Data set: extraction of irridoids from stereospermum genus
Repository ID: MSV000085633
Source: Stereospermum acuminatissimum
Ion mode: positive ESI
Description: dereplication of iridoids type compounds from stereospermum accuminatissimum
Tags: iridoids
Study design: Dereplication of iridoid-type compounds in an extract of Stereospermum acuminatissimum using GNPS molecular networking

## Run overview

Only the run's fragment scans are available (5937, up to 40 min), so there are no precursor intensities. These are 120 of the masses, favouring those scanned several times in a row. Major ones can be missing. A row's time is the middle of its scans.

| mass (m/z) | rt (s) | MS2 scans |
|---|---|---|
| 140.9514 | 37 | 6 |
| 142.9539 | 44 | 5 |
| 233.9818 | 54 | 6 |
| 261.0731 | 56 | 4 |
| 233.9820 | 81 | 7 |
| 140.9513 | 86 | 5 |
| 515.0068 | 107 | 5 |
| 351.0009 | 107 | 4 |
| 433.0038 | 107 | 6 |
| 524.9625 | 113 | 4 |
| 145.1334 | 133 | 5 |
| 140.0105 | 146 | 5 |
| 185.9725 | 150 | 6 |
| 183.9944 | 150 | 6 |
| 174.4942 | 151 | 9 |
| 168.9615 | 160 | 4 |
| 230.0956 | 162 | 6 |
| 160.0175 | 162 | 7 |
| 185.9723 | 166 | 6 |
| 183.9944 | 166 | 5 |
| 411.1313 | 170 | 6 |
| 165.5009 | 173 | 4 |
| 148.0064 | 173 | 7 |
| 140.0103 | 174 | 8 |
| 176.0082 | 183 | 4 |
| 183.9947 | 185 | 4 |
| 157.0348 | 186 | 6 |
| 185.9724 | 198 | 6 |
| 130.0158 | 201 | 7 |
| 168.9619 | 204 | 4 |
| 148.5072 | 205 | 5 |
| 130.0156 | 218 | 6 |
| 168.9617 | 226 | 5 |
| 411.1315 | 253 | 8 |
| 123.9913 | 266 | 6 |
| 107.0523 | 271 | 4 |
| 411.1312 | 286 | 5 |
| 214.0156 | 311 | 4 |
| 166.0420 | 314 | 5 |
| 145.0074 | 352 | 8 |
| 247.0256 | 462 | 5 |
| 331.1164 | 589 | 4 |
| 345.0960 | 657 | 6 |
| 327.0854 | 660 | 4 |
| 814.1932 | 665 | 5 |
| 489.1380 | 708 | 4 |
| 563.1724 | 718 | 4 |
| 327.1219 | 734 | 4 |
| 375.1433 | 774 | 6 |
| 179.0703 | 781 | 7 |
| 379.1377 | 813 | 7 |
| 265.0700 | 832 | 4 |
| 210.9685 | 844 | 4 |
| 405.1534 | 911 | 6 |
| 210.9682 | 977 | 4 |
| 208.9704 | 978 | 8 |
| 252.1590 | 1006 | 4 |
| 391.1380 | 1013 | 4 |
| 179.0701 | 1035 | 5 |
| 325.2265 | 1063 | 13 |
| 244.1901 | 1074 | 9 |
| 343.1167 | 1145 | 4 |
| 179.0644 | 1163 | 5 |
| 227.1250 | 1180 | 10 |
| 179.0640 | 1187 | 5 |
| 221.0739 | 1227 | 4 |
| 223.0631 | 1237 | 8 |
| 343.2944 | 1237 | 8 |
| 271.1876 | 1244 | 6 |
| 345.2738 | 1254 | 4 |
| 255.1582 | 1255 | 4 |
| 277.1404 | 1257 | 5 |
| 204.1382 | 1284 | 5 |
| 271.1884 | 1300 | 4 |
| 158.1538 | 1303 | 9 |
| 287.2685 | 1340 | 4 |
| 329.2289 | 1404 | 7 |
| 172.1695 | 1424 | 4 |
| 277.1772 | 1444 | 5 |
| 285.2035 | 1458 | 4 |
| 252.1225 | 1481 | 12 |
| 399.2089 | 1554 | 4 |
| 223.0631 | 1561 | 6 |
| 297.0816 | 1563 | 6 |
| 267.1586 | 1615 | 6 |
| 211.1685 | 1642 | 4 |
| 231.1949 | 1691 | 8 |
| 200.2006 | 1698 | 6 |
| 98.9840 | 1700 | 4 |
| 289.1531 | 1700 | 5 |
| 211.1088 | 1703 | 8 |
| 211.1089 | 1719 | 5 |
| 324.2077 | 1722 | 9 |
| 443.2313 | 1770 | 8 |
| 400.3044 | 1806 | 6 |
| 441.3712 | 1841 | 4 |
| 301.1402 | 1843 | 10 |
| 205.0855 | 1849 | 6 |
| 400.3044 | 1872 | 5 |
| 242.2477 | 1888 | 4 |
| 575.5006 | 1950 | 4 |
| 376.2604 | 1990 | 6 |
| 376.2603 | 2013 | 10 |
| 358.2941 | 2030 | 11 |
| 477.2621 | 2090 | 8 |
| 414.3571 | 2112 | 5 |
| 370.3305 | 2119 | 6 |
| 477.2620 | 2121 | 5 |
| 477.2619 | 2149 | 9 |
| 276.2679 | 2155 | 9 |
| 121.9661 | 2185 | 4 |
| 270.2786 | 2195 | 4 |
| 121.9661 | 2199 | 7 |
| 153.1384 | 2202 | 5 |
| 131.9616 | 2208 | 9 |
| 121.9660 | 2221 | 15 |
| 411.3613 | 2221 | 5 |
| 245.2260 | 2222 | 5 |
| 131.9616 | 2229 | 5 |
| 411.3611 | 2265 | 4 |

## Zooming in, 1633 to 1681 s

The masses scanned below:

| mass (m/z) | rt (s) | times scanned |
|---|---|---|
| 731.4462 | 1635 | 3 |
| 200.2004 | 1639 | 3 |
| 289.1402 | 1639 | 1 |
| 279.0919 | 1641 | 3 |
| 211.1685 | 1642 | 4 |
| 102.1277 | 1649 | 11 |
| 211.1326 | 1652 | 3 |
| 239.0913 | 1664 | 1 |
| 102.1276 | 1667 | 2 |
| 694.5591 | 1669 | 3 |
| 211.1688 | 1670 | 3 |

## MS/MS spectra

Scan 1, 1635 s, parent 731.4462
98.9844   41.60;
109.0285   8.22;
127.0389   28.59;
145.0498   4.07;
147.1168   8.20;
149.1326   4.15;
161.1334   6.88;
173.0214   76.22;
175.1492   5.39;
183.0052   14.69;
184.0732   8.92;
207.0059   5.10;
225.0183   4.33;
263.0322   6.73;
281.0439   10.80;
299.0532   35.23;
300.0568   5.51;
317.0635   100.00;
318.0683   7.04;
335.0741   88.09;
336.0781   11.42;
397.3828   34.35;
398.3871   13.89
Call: Small ions: 147.1168 C11H15+, 127.0389 C6H7O3+, 109.0285 C6H5O2+. Formula candidates: C43H64NaO8+, score 0.16. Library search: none.

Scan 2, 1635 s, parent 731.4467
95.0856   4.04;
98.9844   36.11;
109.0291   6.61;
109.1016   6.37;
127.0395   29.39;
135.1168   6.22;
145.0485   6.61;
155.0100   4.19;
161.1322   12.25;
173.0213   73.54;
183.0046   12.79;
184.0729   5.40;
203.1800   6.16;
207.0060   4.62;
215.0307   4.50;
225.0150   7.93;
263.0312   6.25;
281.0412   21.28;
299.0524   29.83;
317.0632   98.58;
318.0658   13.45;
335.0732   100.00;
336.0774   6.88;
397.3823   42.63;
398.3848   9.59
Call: Small ions: 161.1322 C12H17+, 135.1168 C10H15+, 127.0395 C6H7O3+, 109.1016 C8H13+. Formula: undetermined. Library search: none.

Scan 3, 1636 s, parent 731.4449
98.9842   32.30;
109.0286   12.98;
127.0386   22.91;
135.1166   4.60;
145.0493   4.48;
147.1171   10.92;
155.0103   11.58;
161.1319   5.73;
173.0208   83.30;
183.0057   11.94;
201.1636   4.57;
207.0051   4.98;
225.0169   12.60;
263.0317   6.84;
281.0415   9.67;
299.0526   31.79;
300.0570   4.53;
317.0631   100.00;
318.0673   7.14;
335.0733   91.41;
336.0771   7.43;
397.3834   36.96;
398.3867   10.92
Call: Small ions: 147.1171 C11H15+, 127.0386 C6H7O3+, 109.0286 C6H5O2+. Formula: undetermined. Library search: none.

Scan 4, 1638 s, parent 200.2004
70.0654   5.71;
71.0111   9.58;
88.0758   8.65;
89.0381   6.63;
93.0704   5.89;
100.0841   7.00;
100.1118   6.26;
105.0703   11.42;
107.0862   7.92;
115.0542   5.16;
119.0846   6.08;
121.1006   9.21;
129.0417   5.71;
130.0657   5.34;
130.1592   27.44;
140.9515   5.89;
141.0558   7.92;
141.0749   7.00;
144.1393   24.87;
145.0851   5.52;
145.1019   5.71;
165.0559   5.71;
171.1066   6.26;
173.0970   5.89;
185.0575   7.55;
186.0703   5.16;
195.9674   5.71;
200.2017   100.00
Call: Ion C12H26NO+, likely [M+H]+ of C12H25NO; structure open.

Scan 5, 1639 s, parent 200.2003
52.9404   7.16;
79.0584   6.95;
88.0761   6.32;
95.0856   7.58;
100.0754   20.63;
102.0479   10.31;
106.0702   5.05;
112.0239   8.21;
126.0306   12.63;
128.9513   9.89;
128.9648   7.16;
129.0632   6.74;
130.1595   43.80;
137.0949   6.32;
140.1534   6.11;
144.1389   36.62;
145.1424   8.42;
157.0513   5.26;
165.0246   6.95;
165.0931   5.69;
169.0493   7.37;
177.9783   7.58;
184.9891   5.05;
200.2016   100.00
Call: Ion C12H26NO+, likely [M+H]+ of C12H25NO; structure open.

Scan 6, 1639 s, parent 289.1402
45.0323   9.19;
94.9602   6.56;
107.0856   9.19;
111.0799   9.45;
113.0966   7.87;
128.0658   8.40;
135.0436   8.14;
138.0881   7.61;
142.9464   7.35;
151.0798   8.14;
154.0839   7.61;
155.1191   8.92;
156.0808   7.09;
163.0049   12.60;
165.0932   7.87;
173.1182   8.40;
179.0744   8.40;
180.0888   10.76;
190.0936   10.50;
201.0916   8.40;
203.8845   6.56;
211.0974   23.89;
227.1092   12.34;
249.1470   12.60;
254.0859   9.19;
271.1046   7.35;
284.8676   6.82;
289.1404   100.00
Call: Ion formula probably C15H22NaO4+.

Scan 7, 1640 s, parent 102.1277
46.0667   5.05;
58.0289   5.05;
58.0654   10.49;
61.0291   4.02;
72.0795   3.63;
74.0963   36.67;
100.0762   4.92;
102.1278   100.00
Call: [M+H]+ of C6H15N; best candidate, uncertain: Triethylamine, CCN(CC)CC. Confidence 0.61. Likely class: Organonitrogen compounds. This scan alone may not settle the call.
Peak assignments:
- 58.0654 C3H8N+ (C3H8 lost)
- 74.0963 C4H12N+ (C2H4 lost)
- 102.1278 precursor
Structure candidates for C6H15N [M+H]+, most likely first:
- Triethylamine, CCN(CC)CC (0.61)
- not listed (0.39)

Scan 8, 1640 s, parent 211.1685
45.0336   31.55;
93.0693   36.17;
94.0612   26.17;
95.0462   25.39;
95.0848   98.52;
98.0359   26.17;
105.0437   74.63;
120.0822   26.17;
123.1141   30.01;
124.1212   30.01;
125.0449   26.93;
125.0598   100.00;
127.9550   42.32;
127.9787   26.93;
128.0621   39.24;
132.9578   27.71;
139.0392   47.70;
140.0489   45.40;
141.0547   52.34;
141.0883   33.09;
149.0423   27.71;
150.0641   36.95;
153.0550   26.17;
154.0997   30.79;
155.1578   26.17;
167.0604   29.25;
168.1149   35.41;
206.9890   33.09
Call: Small ions: 125.0598 C7H9O2+, 93.0693 C7H9+, 45.0336 C2H5O+. Formula: undetermined. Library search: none.

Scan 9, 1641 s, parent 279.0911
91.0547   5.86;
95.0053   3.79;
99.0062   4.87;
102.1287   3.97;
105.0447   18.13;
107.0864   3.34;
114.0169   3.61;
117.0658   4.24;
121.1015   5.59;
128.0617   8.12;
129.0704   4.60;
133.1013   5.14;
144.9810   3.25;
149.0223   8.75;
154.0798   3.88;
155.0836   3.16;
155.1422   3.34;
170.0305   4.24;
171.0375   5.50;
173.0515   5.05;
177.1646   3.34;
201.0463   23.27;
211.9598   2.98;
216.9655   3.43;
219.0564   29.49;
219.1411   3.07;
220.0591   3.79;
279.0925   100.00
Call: Small ions: 133.1013 C10H13+, 129.0704 C10H9+, 121.1015 C9H13+, 105.0447 C6H5N2+, 91.0547 C7H7+. Formula: undetermined. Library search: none.

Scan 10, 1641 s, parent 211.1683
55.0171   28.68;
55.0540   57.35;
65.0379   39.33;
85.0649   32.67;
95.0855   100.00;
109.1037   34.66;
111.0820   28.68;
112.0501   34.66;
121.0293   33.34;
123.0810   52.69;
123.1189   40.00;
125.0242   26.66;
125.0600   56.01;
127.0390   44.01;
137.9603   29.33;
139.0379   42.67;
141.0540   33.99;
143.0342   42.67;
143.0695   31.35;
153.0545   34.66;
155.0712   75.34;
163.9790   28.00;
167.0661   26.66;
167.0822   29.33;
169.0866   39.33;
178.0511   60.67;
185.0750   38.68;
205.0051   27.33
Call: Small ions: 125.0600 C7H9O2+, 123.0810 C8H11O+, 95.0855 C7H11+, 85.0649 C5H9O+, 55.0540 C4H7+. Formula: undetermined. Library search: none.

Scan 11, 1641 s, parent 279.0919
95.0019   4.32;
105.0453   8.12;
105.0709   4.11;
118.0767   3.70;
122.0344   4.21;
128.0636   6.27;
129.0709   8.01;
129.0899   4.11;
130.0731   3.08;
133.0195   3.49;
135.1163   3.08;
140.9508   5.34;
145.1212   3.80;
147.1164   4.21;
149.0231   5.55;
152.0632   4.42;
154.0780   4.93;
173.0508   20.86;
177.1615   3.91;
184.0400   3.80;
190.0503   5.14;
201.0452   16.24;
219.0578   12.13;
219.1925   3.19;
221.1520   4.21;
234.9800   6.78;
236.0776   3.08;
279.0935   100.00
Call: [M+H]+ of C18H15OP; best candidate, uncertain: Triphenylphosphine oxide, O=P(c1ccccc1)(c1ccccc1)c1ccccc1.

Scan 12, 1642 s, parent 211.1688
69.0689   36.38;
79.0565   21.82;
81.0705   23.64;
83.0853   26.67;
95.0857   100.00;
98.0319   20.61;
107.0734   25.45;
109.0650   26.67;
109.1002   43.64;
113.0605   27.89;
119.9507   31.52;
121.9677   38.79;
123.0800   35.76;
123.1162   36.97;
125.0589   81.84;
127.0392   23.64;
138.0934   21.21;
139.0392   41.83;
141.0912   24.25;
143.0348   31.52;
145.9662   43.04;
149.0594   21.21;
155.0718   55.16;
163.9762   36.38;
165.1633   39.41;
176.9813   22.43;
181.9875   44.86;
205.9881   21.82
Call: Ion formula C13H23O2+; adduct and structure open.

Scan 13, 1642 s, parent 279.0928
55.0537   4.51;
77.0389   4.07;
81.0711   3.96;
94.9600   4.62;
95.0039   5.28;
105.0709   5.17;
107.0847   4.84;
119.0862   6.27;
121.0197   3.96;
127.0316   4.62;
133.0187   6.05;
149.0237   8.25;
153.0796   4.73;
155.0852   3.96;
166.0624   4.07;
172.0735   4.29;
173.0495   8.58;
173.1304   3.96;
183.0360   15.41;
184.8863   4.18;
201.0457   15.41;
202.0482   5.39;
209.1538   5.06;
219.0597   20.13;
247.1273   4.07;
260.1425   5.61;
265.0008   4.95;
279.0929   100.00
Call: Ion formula probably C18H16OP+.

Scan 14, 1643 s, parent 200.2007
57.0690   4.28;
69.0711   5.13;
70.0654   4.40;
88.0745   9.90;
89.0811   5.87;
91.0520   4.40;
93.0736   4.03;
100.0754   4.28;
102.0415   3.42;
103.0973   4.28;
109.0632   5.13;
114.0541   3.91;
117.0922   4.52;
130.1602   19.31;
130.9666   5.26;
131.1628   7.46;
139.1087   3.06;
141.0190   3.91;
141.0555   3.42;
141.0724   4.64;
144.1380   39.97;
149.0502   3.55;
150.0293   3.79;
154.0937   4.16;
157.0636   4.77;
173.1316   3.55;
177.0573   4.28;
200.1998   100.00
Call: Ion formula probably C12H26NO+.

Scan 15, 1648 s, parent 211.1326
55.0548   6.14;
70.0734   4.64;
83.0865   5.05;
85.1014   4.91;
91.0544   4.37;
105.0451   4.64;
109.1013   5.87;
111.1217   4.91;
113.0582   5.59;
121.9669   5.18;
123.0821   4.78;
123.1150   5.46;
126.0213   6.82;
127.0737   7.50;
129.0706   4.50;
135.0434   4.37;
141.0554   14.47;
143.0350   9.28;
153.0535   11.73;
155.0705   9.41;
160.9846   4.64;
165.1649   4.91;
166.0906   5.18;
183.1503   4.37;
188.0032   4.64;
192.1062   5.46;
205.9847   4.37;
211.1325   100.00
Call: Ion formula probably C12H19O3+.

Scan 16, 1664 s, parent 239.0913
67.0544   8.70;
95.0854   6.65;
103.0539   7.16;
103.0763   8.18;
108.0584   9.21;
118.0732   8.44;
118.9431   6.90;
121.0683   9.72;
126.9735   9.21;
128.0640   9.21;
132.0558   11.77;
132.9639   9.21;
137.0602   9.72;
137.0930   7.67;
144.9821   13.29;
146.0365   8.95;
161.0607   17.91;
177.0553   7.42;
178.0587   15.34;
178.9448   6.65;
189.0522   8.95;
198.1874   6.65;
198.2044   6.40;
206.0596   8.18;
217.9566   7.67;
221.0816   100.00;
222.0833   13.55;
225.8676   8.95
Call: Precursor loses H2O to 221.0816. Formula candidates: C12H15O5+, score 0.51. If right, neutral C12H14O5, [M+H]+. If C12H15O5+: fragment formulas: 221.0816 C12H13O4+, 177.0553 C10H9O3+, 161.0607 C10H9O2+, 137.0602 C8H9O2+, 103.0763 C5H11O2+, 103.0539 C8H7+, 95.0854 C7H11+, 67.0544 C5H7+. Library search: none.

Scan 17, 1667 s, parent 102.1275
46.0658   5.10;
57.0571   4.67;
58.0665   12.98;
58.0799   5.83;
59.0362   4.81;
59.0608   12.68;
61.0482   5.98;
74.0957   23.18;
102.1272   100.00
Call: Ion formula C6H16N+; adduct and structure open. This scan alone may not settle the call.

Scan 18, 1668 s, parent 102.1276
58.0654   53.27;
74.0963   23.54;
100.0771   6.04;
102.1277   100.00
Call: Ion C6H16N+, likely [M+H]+ of C6H15N; structure open. Confidence 0.86. Likely class: Organonitrogen compounds.
Peak assignments:
- 58.0654 C3H8N+ (C3H8 lost)
- 74.0963 C4H12N+ (C2H4 lost)
- 102.1277 precursor
Structure candidates for C6H15N [M+H]+, most likely first:
- Triethylamine, CCN(CC)CC (0.30)
- hexylamine, CCCCCCN (0.27)
- 1,3-Dimethylbutylamine, CC(C)CC(C)N (0.03)
- not listed (0.40)

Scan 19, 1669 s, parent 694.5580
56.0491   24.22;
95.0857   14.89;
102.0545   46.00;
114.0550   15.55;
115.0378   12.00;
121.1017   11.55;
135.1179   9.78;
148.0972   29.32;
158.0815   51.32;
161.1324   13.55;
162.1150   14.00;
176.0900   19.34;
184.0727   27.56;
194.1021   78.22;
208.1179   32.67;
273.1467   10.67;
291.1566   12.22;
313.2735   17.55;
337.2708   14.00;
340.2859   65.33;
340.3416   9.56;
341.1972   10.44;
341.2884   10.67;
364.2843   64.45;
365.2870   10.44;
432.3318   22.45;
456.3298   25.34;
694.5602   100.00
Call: Small ions: 161.1324 C12H17+, 158.0815 C7H12NO3+, 148.0972 C6H14NO3+, 121.1017 C9H13+, 114.0550 C5H8NO2+, 102.0545 C4H8NO2+, 95.0857 C7H11+, 56.0491 C3H6N+. Formula: undetermined. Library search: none.

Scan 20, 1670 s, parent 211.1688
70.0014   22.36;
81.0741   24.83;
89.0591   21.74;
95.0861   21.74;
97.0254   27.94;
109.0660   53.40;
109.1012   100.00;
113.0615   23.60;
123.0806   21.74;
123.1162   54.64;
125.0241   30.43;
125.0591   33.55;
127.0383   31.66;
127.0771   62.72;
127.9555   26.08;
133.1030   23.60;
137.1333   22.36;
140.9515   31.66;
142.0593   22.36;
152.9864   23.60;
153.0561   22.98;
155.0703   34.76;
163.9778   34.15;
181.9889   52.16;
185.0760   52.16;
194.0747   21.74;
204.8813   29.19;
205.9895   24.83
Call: Ion formula C13H23O2+; adduct and structure open.

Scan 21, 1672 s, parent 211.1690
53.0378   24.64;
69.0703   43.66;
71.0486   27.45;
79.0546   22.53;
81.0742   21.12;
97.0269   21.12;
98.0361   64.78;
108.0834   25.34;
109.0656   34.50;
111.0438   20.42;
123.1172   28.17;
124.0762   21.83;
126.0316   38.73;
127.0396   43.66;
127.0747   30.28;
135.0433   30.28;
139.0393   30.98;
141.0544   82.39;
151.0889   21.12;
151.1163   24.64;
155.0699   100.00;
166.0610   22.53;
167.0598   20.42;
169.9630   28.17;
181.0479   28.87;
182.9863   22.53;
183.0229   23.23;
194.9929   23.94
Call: Ion formula C13H23O2+; adduct and structure open. This scan alone may not settle the call.

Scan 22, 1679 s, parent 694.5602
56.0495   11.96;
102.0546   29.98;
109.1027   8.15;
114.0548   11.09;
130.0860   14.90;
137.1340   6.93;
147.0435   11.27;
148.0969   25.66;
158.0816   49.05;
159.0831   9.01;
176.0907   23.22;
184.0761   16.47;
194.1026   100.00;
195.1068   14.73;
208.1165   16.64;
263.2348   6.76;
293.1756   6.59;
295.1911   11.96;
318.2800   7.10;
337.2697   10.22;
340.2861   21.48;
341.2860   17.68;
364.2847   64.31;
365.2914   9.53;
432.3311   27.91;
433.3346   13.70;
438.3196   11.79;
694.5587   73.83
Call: Small ions: 158.0816 C7H12NO3+, 148.0969 C6H14NO3+, 130.0860 C6H12NO2+, 114.0548 C5H8NO2+, 102.0546 C4H8NO2+, 56.0495 C3H6N+. Formula: undetermined. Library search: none.

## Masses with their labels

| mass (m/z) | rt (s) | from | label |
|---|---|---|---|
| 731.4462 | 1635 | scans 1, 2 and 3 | unknown |
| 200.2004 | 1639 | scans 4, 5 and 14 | probably C12H25NO [M+H]+ |
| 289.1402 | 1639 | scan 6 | tentatively C15H22NaO4+ |
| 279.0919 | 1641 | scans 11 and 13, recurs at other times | tentatively Triphenylphosphine oxide, C18H15OP [M+H]+, usually a lab contaminant (perhaps background, or a peak's tail) |
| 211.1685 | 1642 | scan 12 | probably C13H23O2+ |
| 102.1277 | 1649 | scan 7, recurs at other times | tentatively Triethylamine, C6H15N [M+H]+, usually a lab contaminant (perhaps background, or a peak's tail) |
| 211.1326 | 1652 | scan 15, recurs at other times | tentatively C12H19O3+ (perhaps background, or a peak's tail) |
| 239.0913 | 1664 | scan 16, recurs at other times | unknown (perhaps background, or a peak's tail) |
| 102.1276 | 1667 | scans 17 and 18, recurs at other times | probably C6H15N [M+H]+ (perhaps background, or a peak's tail) |
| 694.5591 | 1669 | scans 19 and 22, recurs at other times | unknown (perhaps background, or a peak's tail) |
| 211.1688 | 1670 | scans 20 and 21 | probably C13H23O2+ |